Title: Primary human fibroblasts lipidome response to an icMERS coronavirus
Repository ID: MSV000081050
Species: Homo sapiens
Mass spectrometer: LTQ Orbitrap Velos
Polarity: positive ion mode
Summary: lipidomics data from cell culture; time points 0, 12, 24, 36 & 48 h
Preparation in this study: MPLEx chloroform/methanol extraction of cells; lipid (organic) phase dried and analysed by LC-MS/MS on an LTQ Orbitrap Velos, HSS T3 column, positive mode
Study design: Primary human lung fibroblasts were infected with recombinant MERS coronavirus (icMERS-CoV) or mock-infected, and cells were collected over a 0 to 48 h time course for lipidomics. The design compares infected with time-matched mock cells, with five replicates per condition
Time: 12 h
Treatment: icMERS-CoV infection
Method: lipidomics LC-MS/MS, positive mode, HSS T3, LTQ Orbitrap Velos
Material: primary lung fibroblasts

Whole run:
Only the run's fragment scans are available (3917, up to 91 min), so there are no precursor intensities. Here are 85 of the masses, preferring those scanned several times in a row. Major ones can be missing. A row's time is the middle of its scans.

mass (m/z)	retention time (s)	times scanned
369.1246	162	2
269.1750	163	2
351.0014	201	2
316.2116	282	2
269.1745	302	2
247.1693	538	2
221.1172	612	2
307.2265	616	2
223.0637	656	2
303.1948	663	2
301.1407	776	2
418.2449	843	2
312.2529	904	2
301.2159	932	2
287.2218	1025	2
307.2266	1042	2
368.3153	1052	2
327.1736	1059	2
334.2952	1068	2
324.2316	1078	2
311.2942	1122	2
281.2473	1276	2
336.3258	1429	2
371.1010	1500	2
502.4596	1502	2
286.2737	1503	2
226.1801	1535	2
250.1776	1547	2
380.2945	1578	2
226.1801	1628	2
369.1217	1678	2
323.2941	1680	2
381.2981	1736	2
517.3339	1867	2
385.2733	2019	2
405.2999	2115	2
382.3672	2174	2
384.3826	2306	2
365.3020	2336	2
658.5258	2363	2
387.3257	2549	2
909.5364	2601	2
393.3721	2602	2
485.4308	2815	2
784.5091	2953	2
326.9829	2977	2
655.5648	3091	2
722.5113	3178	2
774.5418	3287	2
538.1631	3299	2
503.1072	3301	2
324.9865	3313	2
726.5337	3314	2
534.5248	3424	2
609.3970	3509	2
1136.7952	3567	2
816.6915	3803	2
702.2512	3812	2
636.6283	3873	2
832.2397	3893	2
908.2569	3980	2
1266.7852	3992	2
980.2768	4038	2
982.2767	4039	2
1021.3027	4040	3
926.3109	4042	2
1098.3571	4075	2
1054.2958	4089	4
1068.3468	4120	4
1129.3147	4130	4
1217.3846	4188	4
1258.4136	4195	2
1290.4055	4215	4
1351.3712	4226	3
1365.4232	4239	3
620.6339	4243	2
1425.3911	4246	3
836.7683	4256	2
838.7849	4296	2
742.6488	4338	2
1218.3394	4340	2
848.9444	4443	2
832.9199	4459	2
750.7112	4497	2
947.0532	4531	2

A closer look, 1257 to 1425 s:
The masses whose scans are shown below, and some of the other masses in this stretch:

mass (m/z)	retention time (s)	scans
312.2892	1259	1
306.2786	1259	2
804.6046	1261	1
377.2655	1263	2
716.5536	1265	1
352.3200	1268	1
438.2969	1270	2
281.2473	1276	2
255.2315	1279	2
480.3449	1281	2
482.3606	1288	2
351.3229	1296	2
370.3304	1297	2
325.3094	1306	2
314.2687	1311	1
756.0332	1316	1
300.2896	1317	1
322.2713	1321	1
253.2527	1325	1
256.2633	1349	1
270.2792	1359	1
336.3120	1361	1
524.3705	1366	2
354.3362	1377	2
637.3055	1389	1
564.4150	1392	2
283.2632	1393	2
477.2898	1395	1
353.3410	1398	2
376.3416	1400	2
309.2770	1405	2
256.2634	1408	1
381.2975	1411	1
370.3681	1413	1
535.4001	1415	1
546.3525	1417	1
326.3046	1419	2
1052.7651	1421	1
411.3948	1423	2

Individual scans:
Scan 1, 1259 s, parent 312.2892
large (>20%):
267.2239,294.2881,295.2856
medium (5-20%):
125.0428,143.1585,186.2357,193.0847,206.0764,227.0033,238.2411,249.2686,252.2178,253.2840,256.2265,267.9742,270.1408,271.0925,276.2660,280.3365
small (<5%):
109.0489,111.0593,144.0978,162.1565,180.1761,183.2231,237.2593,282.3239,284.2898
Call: Tentative composition C19H38NO2+. Some main peaks are unassigned, so the spectrum may be mixed.

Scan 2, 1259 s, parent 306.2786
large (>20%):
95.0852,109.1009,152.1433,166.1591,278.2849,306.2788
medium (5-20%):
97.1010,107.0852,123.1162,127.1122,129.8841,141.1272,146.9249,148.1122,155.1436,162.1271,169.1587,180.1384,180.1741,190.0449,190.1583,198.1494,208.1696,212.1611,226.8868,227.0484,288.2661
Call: Composition C20H36NO+; not identified further. Estimated probability 0.99.
Peaks:
- 95.0852 = C7H11+
- 97.1010 = C7H13+
- 107.0852 = C8H11+
- 109.1009 = C8H13+
- 123.1162 = C9H15+
- 127.1122 = C8H15O+
- 141.1272 = C9H17O+
- 148.1122 = C10H14N+
- 152.1433 = C10H18N+
- 155.1436 = C10H19O+
- 162.1271 = C11H16N+
- 166.1591 = C11H20N+
- 169.1587 = C11H21O+
- 180.1384 = C11H18NO+
- 180.1741 = C12H22N+
- 190.1583 = C13H20N+
- 208.1696 = C13H22NO+ loss of C7H14
- 278.2849 = C19H36N+ loss of CO
- 306.2788 = C20H36NO+ precursor

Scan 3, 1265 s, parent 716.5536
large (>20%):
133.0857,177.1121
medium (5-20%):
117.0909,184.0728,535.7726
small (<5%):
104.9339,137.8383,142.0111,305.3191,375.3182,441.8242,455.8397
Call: Ion C36H78NO12+, likely [M+NH4]+ of C36H74O12; structure open. Estimated probability 0.95. Likely class: Organooxygen compounds.
Peaks:
- 117.0909 = C6H13O2+
- 133.0857 = C6H13O3+
- 177.1121 = C8H17O4+
- 305.3191 = C22H41+
Chance of each structure for C36H74O12 [M+NH4]+:
- CCCCCCCCCCCCCCOCCOCCOCCOCCOCCOCCOCCOCCOCCOCCOCCO 0.52
- something else 0.48

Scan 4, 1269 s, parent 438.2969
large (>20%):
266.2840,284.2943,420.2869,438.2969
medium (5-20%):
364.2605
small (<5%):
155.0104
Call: LPE O-16:1, C21H44NO6P, [M+H]+ (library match). (ether lysophosphatidylethanolamine).
Peaks:
- 155.0104 = C3H8O5P+
- 266.2840 = C18H36N+
- 284.2943 = C18H38NO+
- 364.2605 = C18H39NO4P+ loss of C3H6O2
- 420.2869 = C21H43NO5P+ loss of H2O
- 438.2969 = C21H45NO6P+ precursor

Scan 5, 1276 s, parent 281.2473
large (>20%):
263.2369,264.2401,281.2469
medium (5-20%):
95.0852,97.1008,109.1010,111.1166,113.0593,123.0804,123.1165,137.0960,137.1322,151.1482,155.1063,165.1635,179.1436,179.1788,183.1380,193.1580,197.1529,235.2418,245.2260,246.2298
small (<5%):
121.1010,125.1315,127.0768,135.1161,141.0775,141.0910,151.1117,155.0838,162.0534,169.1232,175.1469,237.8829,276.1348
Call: Composition C18H33O2+; not identified further. Estimated probability 1.00.
Peaks:
- 95.0852 = C7H11+
- 97.1008 = C7H13+
- 109.1010 = C8H13+
- 111.1166 = C8H15+
- 113.0593 = C6H9O2+
- 121.1010 = C9H13+
- 123.0804 = C8H11O+
- 123.1165 = C9H15+
- 125.1315 = C9H17+
- 135.1161 = C10H15+
- 137.0960 = C9H13O+
- 137.1322 = C10H17+
- 141.0910 = C8H13O2+
- 151.1117 = C10H15O+
- 151.1482 = C11H19+
- 155.1063 = C9H15O2+
- 165.1635 = C12H21+
- 179.1436 = C12H19O+
- 179.1788 = C13H23+
- 183.1380 = C11H19O2+ loss of C7H14
- 193.1580 = C13H21O+ loss of C5H12O
- 197.1529 = C12H21O2+ loss of C6H12
- 235.2418 = C17H31+ loss of CH2O2
- 245.2260 = C18H29+ loss of 2 H2O
- 263.2369 = C18H31O+ loss of H2O
- 281.2469 = C18H33O2+ precursor

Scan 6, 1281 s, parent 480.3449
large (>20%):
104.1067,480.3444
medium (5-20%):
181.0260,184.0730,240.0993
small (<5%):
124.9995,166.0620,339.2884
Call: Ion C24H51NO6P+, likely [M+H]+ of C24H50NO6P; structure open. Estimated probability 0.96. Likely class: Glycerophospholipids.
Peaks:
- 104.1067 = C5H14NO+
- 124.9995 = C2H6O4P+
- 181.0260 = C5H10O5P+
- 184.0730 = C5H15NO4P+
- 240.0993 = C8H19NO5P+
- 339.2884 = C21H39O3+
- 480.3444 = C24H51NO6P+ precursor

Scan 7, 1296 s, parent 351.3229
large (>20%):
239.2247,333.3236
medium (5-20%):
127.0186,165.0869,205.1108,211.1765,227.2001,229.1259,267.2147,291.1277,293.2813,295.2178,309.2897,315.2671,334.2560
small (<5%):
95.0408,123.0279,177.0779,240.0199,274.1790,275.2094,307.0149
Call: Tentative composition C19H39N6+. This scan alone may not settle the call. Some main peaks are unassigned, so the spectrum may be mixed.

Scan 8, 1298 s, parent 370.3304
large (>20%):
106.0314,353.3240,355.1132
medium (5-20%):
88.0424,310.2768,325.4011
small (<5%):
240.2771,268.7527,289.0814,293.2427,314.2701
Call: Composition C22H44NO3+; not identified further. This scan alone may not settle the call. Some main peaks are unassigned, so the spectrum may be mixed.

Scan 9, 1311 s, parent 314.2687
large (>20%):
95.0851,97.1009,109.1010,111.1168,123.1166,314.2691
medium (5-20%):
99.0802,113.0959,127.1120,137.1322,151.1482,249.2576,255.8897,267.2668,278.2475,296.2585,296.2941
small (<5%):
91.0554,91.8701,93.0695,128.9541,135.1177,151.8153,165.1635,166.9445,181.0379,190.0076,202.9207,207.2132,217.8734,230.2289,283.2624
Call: Ion C18H36NO3+, likely [M+H]+ of C18H35NO3; structure open. Estimated probability 0.80.
Peaks:
- 93.0695 = C7H9+
- 95.0851 = C7H11+
- 97.1009 = C7H13+
- 99.0802 = C6H11O+
- 109.1010 = C8H13+
- 111.1168 = C8H15+
- 113.0959 = C7H13O+
- 123.1166 = C9H15+
- 127.1120 = C8H15O+
- 137.1322 = C10H17+
- 151.1482 = C11H19+
- 165.1635 = C12H21+
- 278.2475 = C18H32NO+ loss of 2 H2O
- 296.2585 = C18H34NO2+ loss of H2O
- 314.2691 = C18H36NO3+ precursor

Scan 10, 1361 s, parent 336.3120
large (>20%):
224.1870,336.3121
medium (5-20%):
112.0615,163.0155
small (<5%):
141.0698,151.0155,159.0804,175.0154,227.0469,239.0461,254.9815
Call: Ion C19H38N5+, likely [M+H]+ of C19H37N5; structure open. Estimated probability 0.98. Likely class: Triazines.
Peaks:
- 141.0698 = C11H9+
- 224.1870 = C11H22N5+
- 336.3121 = C19H38N5+ precursor
Chance of each structure for C19H37N5 [M+H]+:
- CC(C)(C)CC(C)(C)Nc1ncnc(NC(C)(C)CC(C)(C)C)n1 0.49
- 2-N,4-N-bis(2-ethylhexyl)-1,3,5-triazine-2,4-diamine, CCCCC(CC)CNc1ncnc(NCC(CC)CCCC)n1 0.06
- CCC(C)(C)C(C)(C)Nc1ncnc(NC(C)(C)C(C)(C)CC)n1 0.05
- something else 0.40

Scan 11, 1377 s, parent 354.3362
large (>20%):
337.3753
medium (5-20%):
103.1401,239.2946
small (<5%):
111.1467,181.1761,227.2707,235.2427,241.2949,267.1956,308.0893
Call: Composition C22H44NO2+; not identified further. This scan alone may not settle the call. Some main peaks are unassigned, so the spectrum may be mixed.

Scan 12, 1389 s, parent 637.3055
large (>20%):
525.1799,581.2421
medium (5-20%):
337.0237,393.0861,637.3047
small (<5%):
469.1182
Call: Tentative composition C33H51O8P2+. Another ion of the same compound would help confirm this. Estimated probability 0.69.
Peaks:
- 337.0237 = C11H15O8P2+
- 393.0861 = C15H23O8P2+
- 469.1182 = C21H27O8P2+
- 525.1799 = C25H35O8P2+
- 581.2421 = C29H43O8P2+ loss of C4H8
- 637.3047 = C33H51O8P2+ precursor

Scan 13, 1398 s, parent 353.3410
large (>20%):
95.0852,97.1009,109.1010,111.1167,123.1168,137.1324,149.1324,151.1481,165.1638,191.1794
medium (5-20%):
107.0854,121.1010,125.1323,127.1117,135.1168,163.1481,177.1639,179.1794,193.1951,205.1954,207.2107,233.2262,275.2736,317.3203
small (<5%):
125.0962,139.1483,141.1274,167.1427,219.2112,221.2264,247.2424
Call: Ion C23H45O2+, likely [M+H]+ of C23H44O2; structure open. Estimated probability 0.93.
Peaks:
- 95.0852 = C7H11+
- 97.1009 = C7H13+
- 107.0854 = C8H11+
- 109.1010 = C8H13+
- 111.1167 = C8H15+
- 121.1010 = C9H13+
- 123.1168 = C9H15+
- 125.1323 = C9H17+
- 127.1117 = C8H15O+
- 135.1168 = C10H15+
- 137.1324 = C10H17+
- 149.1324 = C11H17+
- 151.1481 = C11H19+
- 163.1481 = C12H19+
- 165.1638 = C12H21+
- 167.1427 = C11H19O+
- 177.1639 = C13H21+
- 179.1794 = C13H23+
- 191.1794 = C14H23+
- 193.1951 = C14H25+
- 207.2107 = C15H27+
- 221.2264 = C16H29+
- 275.2736 = C20H35+
- 317.3203 = C23H41+ loss of 2 H2O

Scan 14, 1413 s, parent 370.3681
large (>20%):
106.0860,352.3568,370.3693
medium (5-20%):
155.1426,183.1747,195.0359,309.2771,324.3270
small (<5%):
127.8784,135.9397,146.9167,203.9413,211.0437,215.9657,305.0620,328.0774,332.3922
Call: Composition C23H48NO2+; not identified further. Estimated probability 1.00.
Peaks:
- 106.0860 = C4H12NO2+
- 155.1426 = C10H19O+
- 183.1747 = C12H23O+
- 324.3270 = C21H42NO+ loss of C2H6O
- 352.3568 = C23H46NO+ loss of H2O
- 370.3693 = C23H48NO2+ precursor

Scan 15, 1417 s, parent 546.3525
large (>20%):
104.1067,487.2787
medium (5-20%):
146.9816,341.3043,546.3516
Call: LPC 18:0, C26H54NO7P, [M+Na]+ (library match). (lysophosphatidylcholine).
Peaks:
- 104.1067 = C5H14NO+
- 146.9816 = C2H5NaO4P+
- 341.3043 = C21H41O3+
- 487.2787 = C23H45NaO7P+ loss of C3H9N
- 546.3516 = C26H54NNaO7P+ precursor

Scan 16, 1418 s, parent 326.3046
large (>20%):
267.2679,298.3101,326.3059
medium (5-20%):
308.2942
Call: Ion C20H40NO2+, likely [M+H]+ of C20H39NO2; structure open. Estimated probability 0.74.
Peaks:
- 267.2679 = C18H35O+ loss of C2H5NO
- 298.3101 = C19H40NO+ loss of CO
- 308.2942 = C20H38NO+ loss of H2O
- 326.3059 = C20H40NO2+ precursor
Chance of each structure for C20H39NO2 [M+H]+:
- N-(2-oxoethyl)octadecanamide, CCCCCCCCCCCCCCCCCC(=O)NCC=O 0.26
- something else 0.74

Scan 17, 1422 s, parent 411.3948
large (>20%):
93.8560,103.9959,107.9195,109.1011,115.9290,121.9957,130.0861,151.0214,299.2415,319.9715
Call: Tentative composition C25H51N2O2+. This scan alone may not settle the call.

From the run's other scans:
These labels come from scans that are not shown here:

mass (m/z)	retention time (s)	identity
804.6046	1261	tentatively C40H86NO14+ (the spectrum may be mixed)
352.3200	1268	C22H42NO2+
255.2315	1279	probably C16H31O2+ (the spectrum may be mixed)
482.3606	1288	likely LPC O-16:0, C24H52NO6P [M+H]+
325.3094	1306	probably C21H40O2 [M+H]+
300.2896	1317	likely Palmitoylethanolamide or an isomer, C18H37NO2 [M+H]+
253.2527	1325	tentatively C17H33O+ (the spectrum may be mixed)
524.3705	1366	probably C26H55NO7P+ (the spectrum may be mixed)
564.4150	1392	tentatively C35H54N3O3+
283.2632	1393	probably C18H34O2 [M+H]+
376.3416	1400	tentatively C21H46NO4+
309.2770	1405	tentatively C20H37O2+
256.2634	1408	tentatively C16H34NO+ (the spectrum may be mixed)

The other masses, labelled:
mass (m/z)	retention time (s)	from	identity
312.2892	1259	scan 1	tentatively C19H38NO2+ (the spectrum may be mixed)
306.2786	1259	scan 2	C20H36NO+
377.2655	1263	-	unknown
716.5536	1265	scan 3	probably C36H74O12 [M+NH4]+
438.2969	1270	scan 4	putatively LPE O-16:1, C21H44NO6P [M+H]+
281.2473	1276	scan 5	C18H33O2+
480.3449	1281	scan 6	probably C24H50NO6P [M+H]+
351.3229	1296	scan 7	tentatively C19H39N6+ (the spectrum may be mixed)
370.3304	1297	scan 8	probably C22H44NO3+ (the spectrum may be mixed)
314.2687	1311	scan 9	probably C18H35NO3 [M+H]+
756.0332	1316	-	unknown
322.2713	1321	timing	probably [M+Na]+ of the molecule that gives 300.2896 (likely Palmitoylethanolamide or an isomer)
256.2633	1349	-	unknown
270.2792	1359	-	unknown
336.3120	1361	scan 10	probably C19H37N5 [M+H]+
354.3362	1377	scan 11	probably C22H44NO2+ (the spectrum may be mixed)
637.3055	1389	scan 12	tentatively C33H51O8P2+
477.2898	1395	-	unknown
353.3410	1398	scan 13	probably C23H44O2 [M+H]+
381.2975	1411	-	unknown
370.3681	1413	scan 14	C23H48NO2+
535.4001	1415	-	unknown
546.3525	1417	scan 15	putatively LPC 18:0, C26H54NO7P [M+Na]+
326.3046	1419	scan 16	probably C20H39NO2 [M+H]+
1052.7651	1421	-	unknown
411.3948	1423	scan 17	tentatively C25H51N2O2+

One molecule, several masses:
- At 1317 s, 2 masses probably come from one molecule, likely Palmitoylethanolamide or an isomer (C18H37NO2): 300.2896 [M+H]+ and 322.2713 [M+Na]+.